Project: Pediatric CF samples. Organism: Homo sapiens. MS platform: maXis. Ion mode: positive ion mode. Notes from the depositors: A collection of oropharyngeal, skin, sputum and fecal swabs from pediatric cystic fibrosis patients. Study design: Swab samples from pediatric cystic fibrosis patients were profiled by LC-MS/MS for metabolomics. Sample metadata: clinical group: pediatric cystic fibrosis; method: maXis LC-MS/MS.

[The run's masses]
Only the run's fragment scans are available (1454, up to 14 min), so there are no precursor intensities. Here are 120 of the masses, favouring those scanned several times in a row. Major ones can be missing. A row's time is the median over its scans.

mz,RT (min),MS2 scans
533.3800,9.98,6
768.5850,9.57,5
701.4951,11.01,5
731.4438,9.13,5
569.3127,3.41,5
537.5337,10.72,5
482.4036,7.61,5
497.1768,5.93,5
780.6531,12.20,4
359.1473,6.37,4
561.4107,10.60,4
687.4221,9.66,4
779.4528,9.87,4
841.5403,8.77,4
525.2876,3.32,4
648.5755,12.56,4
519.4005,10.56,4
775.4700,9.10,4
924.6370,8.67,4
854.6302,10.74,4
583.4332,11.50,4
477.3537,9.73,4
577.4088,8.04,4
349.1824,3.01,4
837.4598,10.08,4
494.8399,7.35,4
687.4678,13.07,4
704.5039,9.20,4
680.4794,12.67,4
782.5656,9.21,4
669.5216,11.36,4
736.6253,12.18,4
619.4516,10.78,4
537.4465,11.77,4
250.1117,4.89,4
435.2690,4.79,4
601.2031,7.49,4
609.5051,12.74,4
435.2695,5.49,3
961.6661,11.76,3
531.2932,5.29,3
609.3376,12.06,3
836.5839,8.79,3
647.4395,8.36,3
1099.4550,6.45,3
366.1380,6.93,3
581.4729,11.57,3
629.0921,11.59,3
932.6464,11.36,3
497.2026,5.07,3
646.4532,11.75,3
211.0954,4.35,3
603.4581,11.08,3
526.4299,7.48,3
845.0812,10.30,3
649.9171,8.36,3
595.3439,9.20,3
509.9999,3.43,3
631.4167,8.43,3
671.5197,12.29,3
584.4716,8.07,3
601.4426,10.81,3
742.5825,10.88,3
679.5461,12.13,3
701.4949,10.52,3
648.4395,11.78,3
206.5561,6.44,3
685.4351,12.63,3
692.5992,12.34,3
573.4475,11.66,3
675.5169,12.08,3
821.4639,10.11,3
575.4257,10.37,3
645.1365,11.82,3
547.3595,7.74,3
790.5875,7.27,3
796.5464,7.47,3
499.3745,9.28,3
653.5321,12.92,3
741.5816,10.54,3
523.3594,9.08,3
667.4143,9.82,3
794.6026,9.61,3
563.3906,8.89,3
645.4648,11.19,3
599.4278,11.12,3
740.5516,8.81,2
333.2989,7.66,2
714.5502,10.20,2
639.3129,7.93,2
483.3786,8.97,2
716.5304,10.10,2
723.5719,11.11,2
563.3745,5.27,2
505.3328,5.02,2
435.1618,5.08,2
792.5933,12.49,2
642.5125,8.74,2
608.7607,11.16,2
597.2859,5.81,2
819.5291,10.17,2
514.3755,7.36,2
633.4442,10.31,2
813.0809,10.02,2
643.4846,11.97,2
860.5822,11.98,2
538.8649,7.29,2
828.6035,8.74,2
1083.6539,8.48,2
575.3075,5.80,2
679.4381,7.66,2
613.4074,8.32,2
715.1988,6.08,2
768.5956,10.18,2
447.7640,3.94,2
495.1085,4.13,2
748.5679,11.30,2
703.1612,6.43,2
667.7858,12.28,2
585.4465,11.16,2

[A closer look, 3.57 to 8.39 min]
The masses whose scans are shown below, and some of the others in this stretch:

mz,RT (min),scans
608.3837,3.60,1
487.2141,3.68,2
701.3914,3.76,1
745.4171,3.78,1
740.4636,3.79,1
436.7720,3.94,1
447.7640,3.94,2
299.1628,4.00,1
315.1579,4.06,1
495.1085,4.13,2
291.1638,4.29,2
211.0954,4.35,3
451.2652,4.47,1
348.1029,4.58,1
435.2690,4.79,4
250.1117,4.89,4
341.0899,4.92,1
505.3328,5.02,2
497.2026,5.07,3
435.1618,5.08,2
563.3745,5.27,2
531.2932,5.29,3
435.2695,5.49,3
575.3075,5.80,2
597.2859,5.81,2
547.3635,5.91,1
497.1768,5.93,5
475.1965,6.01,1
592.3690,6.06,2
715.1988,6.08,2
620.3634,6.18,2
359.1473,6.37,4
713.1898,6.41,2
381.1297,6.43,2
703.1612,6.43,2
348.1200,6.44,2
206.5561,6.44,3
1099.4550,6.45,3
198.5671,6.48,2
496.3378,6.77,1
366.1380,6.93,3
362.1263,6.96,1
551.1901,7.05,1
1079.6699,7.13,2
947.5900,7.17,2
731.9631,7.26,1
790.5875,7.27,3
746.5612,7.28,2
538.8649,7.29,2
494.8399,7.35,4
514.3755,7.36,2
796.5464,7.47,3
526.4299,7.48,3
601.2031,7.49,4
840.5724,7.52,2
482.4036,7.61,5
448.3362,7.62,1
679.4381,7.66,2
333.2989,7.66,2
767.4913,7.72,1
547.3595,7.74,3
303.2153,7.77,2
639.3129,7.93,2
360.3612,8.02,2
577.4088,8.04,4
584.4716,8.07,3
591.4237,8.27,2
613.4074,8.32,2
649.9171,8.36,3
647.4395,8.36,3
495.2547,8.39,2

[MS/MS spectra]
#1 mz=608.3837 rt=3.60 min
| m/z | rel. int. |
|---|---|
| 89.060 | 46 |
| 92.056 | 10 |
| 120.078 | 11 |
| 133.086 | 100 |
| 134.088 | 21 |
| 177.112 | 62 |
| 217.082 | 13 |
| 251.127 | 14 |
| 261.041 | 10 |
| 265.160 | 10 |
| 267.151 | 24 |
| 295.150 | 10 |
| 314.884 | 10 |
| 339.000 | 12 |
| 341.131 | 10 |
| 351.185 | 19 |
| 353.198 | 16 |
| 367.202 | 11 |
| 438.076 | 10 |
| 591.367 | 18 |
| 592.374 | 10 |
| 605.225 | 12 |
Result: [M+NH4]+ of C26H54O14: HO-PEG13-OH, OCCOCCOCCOCCOCCOCCOCCOCCOCCOCCOCCOCCOCCO. Confidence 0.92. Class: Organooxygen compounds.
Ranked candidates for C26H54O14 [M+NH4]+:
92% HO-PEG13-OH, OCCOCCOCCOCCOCCOCCOCCOCCOCCOCCOCCOCCOCCO
8% something else
Peak formulas, by exact mass:
251.127 = C14H19O4+
177.112 = C8H17O4+ (piece *CCOCCOCCOCCO)
133.086 = C6H13O3+ (piece *CCOCCOCCO)
89.060 = C4H9O2+ (piece *CCOCCO)

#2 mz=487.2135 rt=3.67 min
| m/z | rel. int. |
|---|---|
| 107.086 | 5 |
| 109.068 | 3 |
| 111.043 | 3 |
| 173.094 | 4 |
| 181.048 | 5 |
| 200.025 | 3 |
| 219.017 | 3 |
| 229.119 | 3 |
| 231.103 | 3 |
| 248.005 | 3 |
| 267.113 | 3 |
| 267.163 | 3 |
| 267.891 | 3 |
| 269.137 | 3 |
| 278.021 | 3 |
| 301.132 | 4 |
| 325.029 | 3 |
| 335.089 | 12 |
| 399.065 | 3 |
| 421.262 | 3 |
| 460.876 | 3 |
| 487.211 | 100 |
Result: Ion formula probably C21H36NaO11+.

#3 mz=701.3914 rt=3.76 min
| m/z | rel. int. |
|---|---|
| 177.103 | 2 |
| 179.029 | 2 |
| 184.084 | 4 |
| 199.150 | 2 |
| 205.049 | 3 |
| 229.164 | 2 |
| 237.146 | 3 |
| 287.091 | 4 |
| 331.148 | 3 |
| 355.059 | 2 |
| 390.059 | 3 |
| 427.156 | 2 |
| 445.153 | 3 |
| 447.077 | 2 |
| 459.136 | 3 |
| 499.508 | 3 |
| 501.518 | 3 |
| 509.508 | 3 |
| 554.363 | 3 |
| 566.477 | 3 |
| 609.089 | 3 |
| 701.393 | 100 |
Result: Ion formula probably C30H62NaO16+. Another ion of the same compound would help confirm this.

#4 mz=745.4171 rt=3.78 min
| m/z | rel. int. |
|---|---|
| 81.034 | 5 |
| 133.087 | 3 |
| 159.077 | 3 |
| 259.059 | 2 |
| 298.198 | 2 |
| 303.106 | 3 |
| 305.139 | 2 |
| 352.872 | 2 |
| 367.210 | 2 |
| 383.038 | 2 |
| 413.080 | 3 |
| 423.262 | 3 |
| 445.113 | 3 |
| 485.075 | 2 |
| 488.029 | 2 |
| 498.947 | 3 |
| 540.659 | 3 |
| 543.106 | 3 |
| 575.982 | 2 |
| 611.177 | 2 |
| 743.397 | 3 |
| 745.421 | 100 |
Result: Ion formula probably C32H66NaO17+. Another ion of the same compound would help confirm this.

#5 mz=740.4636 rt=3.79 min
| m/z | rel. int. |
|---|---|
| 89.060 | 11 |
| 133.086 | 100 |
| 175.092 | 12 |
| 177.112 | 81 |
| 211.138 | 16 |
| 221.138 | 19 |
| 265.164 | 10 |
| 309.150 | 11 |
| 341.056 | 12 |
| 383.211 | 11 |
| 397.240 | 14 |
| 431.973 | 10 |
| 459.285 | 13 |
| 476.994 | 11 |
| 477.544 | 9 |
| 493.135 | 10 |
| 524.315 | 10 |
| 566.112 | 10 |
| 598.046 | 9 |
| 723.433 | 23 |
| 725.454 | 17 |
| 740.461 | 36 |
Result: Likely HO-PEG16-OH, OCCOCCOCCOCCOCCOCCOCCOCCOCCOCCOCCOCCOCCOCCOCCOCCO (C32H66O17, [M+NH4]+). Confidence 0.83.
Ranked candidates for C32H66O17 [M+NH4]+:
83% HO-PEG16-OH, OCCOCCOCCOCCOCCOCCOCCOCCOCCOCCOCCOCCOCCOCCOCCOCCO
17% something else
Peak formulas, by exact mass:
740.461 = C32H70NO17+ (precursor)
723.433 = C32H67O17+ (loss of NH3)
397.240 = C28H31NO+•
309.150 = C23H19N+•
265.164 = C12H25O6+ (piece *CCOCCOCCOCCOCCOCCO)
221.138 = C10H21O5+ (piece *CCOCCOCCOCCOCCO)
177.112 = C8H17O4+ (piece *CCOCCOCCOCCO)
133.086 = C6H13O3+ (piece *CCOCCOCCO)
89.060 = C4H9O2+ (piece *CCOCCO)

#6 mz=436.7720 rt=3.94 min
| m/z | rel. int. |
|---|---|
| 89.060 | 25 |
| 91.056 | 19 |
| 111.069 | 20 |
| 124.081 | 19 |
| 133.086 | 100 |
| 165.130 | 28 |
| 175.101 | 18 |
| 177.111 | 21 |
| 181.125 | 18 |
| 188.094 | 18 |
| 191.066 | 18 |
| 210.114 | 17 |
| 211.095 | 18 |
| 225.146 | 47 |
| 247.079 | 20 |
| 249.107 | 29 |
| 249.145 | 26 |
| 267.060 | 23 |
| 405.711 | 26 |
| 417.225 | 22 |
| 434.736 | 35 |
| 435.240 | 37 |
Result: By mass alone: 133.086 C6H13O3+, 89.060 C4H9O2+. Commonly read as 133.086 (polyethylene glycol unit), 89.060 (polyethylene glycol unit), though other structures fit. Formula: undetermined. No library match.

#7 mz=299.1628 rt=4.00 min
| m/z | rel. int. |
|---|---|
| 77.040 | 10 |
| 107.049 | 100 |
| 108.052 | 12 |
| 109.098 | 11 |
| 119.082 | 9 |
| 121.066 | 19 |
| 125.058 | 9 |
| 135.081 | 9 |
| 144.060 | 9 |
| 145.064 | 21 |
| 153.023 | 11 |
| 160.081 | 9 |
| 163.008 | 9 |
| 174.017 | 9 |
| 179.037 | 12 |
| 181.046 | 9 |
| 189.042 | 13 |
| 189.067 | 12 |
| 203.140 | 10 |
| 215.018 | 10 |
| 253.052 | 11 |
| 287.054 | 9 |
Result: The ion is C19H23O3+. Confidence 0.93.
Peak formulas, by exact mass:
145.064 = C10H9O+
107.049 = C7H7O+

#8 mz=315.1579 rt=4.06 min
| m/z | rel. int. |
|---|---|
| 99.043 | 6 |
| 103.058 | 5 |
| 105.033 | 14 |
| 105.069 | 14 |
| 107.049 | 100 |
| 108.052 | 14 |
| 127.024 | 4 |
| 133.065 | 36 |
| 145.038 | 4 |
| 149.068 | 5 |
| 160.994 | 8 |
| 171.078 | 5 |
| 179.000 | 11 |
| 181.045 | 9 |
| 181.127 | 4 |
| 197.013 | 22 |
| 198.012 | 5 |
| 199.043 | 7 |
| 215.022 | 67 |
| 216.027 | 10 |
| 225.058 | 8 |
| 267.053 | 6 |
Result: Ion C19H23O4+, likely [M+H]+ of C19H22O4; structure open. Confidence 0.95.
Ranked candidates for C19H22O4 [M+H]+:
21% Platyphyllonol, O=C(CCc1ccc(O)cc1)CC(O)CCc1ccc(O)cc1
79% something else
Peak formulas, by exact mass:
133.065 = C9H9O+
107.049 = C7H7O+
105.069 = C8H9+
105.033 = C7H5O+

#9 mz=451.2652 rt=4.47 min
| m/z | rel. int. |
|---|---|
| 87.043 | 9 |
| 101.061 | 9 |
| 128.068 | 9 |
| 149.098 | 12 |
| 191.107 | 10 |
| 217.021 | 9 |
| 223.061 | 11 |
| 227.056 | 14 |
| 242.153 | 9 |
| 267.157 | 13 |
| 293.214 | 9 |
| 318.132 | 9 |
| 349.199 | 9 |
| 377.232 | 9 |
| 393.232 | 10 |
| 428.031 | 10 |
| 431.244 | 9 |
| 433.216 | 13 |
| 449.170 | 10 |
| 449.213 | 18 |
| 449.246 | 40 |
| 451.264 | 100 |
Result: By mass alone: 87.043 C4H7O2+. Formula: undetermined. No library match.

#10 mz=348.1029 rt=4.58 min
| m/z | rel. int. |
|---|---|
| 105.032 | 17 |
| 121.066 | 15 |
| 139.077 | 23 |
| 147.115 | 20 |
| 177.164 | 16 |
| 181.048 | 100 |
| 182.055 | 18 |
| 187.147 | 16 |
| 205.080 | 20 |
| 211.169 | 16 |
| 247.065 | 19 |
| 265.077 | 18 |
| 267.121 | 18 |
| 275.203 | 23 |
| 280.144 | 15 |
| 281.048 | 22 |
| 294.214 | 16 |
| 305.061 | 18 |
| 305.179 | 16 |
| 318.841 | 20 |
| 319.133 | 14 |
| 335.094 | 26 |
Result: Ranked ion formulas (unconfirmed): C12H18N3O9+ 0.08. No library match.

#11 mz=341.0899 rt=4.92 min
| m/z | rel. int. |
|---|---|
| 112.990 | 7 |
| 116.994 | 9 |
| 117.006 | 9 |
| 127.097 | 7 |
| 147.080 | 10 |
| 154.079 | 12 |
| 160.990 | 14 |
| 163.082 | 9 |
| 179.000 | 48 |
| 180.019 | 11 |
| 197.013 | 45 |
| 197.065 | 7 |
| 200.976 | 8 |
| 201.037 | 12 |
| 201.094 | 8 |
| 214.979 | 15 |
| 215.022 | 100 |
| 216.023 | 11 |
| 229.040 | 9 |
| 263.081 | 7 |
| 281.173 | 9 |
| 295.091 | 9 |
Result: By mass alone: 127.097 C5H11N4+. Ranked ion formulas (unconfirmed): C13H17N4O5S+ 0.35. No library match.

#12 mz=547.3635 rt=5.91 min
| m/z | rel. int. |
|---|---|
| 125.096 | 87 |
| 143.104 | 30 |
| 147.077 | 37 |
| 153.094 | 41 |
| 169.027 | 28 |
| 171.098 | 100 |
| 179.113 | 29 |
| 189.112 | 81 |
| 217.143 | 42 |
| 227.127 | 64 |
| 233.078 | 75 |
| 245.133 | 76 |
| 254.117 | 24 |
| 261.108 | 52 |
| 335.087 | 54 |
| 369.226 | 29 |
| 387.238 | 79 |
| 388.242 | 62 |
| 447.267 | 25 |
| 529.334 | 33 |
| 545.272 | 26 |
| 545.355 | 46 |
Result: By mass alone: 125.096 C8H13O+. Formula: undetermined. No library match.

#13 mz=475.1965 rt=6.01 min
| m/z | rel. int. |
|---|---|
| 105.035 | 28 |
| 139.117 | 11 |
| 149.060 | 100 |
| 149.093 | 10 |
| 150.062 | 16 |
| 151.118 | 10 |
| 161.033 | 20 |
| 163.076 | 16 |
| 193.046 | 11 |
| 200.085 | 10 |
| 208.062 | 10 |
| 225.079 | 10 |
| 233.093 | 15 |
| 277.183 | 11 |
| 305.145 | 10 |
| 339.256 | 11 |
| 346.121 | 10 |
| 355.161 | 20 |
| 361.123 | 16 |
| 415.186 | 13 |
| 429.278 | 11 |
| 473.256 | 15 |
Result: Ion formula probably C26H27N4O5+. A better scan would help confirm this.

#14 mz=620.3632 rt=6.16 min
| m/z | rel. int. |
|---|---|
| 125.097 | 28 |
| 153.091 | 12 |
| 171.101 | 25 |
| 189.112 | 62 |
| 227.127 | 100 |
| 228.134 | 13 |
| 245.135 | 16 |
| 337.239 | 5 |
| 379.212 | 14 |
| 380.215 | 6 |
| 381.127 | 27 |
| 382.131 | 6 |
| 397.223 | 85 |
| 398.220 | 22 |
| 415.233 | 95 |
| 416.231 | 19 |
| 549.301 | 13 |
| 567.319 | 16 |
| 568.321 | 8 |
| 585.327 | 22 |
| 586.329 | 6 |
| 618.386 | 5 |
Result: The ion is C30H54NO12+. Confidence 0.99.
Peak formulas, by exact mass:
585.327 = C30H49O11+ (loss of H2O + NH3)
549.301 = C30H45O9+
415.233 = C21H35O8+
397.223 = C21H33O7+
381.127 = C14H23NO11+•
227.127 = C12H19O4+
189.112 = C9H17O4+
171.101 = C9H15O3+
153.091 = C9H13O2+

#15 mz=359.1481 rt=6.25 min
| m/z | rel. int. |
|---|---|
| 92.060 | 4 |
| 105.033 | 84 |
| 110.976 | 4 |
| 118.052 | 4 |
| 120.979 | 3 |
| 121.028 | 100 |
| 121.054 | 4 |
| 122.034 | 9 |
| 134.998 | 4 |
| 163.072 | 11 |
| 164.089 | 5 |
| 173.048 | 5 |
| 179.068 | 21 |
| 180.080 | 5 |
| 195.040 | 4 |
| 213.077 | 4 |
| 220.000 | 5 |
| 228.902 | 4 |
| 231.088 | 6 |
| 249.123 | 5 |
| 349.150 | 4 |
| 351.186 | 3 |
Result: Ion C20H23O6+, likely [M+H]+ of C20H22O6; structure open. Confidence 0.90.
Peak formulas, by exact mass:
121.028 = C7H5O2+
105.033 = C7H5O+

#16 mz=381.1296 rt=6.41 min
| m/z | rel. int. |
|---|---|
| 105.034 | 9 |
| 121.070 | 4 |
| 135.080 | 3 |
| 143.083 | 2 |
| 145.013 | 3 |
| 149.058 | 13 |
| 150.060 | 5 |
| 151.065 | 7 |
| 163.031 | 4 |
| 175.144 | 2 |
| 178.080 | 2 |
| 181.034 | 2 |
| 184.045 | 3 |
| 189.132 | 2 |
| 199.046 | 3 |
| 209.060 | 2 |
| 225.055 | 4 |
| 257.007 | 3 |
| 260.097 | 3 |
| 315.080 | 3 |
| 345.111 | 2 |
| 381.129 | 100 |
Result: Elutes with scan 15, and together they fit one molecule, C20H22O6, as [M+H]+ there and [M+Na]+ here. Likely Triethylene glycol dibenzoate, O=C(OCCOCCOCCOC(=O)c1ccccc1)c1ccccc1 (C20H22O6, [M+Na]+).

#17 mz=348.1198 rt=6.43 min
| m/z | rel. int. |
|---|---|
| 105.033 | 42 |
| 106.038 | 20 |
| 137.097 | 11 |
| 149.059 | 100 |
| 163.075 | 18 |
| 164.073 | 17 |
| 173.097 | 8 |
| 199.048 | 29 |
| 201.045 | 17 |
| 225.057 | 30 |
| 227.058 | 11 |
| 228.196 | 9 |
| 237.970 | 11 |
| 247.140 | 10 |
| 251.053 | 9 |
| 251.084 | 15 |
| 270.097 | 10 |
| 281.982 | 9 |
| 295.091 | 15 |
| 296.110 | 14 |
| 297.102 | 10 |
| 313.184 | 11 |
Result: Ion formula probably C19H19NNaO4+. Confidence 0.56.
Peak formulas, by exact mass:
163.075 = C10H11O2+
149.059 = C9H9O2+
105.033 = C7H5O+

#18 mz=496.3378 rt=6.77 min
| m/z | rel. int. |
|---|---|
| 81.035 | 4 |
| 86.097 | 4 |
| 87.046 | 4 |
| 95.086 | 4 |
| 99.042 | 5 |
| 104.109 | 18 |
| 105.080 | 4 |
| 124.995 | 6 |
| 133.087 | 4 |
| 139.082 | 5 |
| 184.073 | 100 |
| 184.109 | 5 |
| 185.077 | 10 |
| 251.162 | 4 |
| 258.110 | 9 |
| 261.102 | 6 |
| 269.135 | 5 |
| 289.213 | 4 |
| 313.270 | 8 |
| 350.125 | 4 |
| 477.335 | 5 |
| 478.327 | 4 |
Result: The ion is C24H51NO7P+. Confidence 1.00. Class: Glycerophospholipids.
Peak formulas, by exact mass:
478.327 = C24H49NO6P+ (loss of H2O)
258.110 = C8H21NO6P+
184.109 = C6H19NO3P+
184.073 = C5H15NO4P+

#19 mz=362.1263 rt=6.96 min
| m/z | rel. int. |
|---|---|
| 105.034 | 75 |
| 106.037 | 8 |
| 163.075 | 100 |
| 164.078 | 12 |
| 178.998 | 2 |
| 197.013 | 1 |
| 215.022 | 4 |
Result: Formula: undetermined. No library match.

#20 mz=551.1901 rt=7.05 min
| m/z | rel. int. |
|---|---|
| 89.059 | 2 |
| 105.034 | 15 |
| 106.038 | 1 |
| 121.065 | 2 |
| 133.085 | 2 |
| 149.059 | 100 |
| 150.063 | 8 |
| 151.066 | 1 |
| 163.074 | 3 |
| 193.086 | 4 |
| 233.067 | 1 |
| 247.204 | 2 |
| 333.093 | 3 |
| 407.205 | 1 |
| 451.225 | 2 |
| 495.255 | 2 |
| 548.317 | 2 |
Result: Ion C30H31O10+, likely [M+H]+ of C30H30O10; structure open. Confidence 0.95.
Ranked candidates for C30H30O10 [M+H]+:
22% O=C(OCCOCCOC(=O)c1ccccc1C(=O)OCCOCCOC(=O)c1ccccc1)c1ccccc1 (in silico)
78% something else
Peak formulas, by exact mass:
149.059 = C9H9O2+
105.034 = C7H5O+

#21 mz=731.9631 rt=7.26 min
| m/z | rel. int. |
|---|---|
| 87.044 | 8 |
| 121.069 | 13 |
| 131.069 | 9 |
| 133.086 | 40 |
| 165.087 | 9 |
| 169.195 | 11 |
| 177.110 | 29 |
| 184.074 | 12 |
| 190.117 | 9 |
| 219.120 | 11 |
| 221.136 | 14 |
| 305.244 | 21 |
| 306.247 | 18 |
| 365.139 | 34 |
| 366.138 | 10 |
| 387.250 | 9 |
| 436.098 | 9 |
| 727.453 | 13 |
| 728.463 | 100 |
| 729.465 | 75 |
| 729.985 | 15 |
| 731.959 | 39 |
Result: By mass alone: 169.195 C12H25+, 133.086 C6H13O3+, 87.044 C4H7O2+. Commonly read as 133.086 (polyethylene glycol unit), though other structures fit. Formula: undetermined. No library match.

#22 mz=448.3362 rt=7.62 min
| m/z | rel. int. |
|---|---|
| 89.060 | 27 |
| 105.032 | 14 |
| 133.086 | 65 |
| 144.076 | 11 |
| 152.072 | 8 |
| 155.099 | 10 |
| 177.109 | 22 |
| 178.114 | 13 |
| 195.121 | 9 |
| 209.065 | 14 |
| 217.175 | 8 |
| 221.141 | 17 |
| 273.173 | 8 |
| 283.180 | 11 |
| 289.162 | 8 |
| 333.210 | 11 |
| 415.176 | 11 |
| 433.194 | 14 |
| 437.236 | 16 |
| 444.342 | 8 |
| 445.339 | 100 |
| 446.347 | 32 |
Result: By mass alone: 144.076 C5H10N3O2+, 133.086 C6H13O3+, 89.060 C4H9O2+. Commonly read as 133.086 (polyethylene glycol unit), 89.060 (polyethylene glycol unit), though other structures fit. Formula: undetermined. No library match.

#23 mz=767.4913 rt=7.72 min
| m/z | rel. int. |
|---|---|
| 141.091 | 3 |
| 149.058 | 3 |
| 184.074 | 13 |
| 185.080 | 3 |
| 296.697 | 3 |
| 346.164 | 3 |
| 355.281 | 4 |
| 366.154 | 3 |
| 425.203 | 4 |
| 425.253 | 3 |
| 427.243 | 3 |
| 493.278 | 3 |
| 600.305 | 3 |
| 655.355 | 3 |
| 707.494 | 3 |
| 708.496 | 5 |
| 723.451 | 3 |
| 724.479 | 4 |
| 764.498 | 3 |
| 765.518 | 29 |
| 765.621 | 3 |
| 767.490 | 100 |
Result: By mass alone: 141.091 C8H13O2+. Formula: undetermined. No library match.

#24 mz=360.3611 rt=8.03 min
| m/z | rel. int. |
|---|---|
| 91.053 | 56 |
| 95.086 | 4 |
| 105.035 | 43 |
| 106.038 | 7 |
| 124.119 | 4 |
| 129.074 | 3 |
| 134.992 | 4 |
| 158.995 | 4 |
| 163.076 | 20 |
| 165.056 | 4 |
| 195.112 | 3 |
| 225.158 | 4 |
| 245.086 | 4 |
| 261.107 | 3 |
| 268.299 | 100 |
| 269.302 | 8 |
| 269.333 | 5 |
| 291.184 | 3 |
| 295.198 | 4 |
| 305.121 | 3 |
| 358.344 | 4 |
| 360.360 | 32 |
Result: Cetalkonium, CCCCCCCCCCCCCCCC[N+](C)(C)Cc1ccccc1 or a close isomer (C25H46N, [M]+). Confidence 0.91. Class: Benzene and substituted derivatives.
Peak formulas, by exact mass:
360.360 = C25H46N+ (precursor)
268.299 = C18H38N+ (loss of C7H8)
91.053 = C7H7+

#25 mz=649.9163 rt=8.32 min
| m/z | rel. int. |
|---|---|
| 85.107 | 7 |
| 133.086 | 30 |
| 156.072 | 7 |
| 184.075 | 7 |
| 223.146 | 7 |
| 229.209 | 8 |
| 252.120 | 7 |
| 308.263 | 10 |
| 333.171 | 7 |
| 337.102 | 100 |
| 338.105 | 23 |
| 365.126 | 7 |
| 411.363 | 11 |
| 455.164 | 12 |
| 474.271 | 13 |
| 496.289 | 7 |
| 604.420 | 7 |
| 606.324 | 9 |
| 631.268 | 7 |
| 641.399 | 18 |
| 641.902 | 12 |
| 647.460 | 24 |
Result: By mass alone: 133.086 C6H13O3+. Commonly read as 133.086 (polyethylene glycol unit), though other structures fit. Formula: undetermined. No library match.

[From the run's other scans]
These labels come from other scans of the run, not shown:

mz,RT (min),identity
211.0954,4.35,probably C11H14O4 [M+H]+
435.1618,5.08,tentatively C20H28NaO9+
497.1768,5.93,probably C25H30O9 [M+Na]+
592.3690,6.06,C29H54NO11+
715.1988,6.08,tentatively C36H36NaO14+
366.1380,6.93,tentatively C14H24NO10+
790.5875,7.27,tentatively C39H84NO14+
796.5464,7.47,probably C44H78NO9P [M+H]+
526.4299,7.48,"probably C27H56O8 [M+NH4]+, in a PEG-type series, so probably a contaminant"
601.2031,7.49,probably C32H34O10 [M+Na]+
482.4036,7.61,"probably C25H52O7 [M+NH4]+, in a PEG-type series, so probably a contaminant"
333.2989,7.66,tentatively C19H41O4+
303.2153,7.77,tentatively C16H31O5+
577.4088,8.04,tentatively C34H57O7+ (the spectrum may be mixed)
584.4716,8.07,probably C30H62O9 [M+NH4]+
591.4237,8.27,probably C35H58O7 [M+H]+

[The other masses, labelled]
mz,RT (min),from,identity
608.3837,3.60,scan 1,"HO-PEG13-OH, C26H54O14 [M+NH4]+, usually a lab contaminant"
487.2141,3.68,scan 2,tentatively C21H36NaO11+
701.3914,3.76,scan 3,tentatively C30H62NaO16+
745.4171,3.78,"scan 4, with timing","probably [M+Na]+ of the molecule that gives 740.4636 (likely HO-PEG16-OH), usually a lab contaminant"
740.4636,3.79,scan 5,"likely HO-PEG16-OH, C32H66O17 [M+NH4]+, usually a lab contaminant"
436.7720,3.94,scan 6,unassigned
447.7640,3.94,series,"probably an ethoxylated polymer, in a series with steps of C2H4O"
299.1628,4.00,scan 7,C19H23O3+
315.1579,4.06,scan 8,probably C19H22O4 [M+H]+
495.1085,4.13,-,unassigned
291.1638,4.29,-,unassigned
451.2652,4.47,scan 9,unassigned
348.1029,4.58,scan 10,unassigned
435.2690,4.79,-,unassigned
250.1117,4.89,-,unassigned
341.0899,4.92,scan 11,unassigned
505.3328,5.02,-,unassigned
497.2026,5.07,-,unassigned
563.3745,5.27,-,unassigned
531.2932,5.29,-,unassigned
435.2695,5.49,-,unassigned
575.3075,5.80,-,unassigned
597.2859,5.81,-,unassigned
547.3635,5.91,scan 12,unassigned
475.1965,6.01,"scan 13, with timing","tentatively C26H27N4O5+, though it may just be [M+H]+ of the molecule that gives 497.1768 (C25H30O9)"
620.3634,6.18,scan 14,C30H54NO12+
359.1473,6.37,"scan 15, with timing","probably [M+H]+ of the molecule that gives 381.1297 (likely Triethylene glycol dibenzoate), usually a lab contaminant"
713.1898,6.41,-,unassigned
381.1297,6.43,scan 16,"likely Triethylene glycol dibenzoate, C20H22O6 [M+Na]+, usually a lab contaminant"
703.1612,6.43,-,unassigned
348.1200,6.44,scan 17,tentatively C19H19NNaO4+
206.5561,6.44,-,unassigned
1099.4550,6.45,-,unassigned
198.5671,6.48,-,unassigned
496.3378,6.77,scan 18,C24H51NO7P+
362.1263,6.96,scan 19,unassigned
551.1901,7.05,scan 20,probably C30H30O10 [M+H]+
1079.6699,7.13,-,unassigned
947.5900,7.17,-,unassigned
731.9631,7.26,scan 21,unassigned
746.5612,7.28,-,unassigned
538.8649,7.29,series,"probably an ethoxylated polymer, in a series with steps of C2H4O"
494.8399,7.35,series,"probably an ethoxylated polymer, in a series with steps of C2H4O"
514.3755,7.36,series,"probably an ethoxylated polymer, in a series with steps of C2H4O"
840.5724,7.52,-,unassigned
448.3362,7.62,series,"probably an ethoxylated polymer, in a series with steps of C2H4O"
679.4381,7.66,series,"probably an ethoxylated polymer, in a series with steps of C2H4O"
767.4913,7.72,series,"probably an ethoxylated polymer, in a series with steps of C2H4O"
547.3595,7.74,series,"probably an ethoxylated polymer, in a series with steps of C2H4O"
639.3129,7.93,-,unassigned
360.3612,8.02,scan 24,"Cetalkonium or an isomer, C25H46N [M]+, usually a lab contaminant"
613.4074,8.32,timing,probably [M+Na]+ of the molecule that gives 591.4237 (C35H58O7)
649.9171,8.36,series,"probably an ethoxylated polymer, in a series with steps of C2H4O"
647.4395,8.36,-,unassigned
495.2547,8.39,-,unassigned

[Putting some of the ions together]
- At 3.79 min, 2 masses probably come from one molecule, likely HO-PEG16-OH (C32H66O17), usually a lab contaminant: 740.4636 [M+NH4]+ and 745.4171 [M+Na]+.
- At 6.43 min, 2 masses probably come from one molecule, likely Triethylene glycol dibenzoate (C20H22O6), usually a lab contaminant: 381.1297 [M+Na]+ and 359.1473 [M+H]+.
- At 8.27 min, 2 masses probably come from one molecule, C35H58O7: 591.4237 [M+H]+ and 613.4074 [M+Na]+.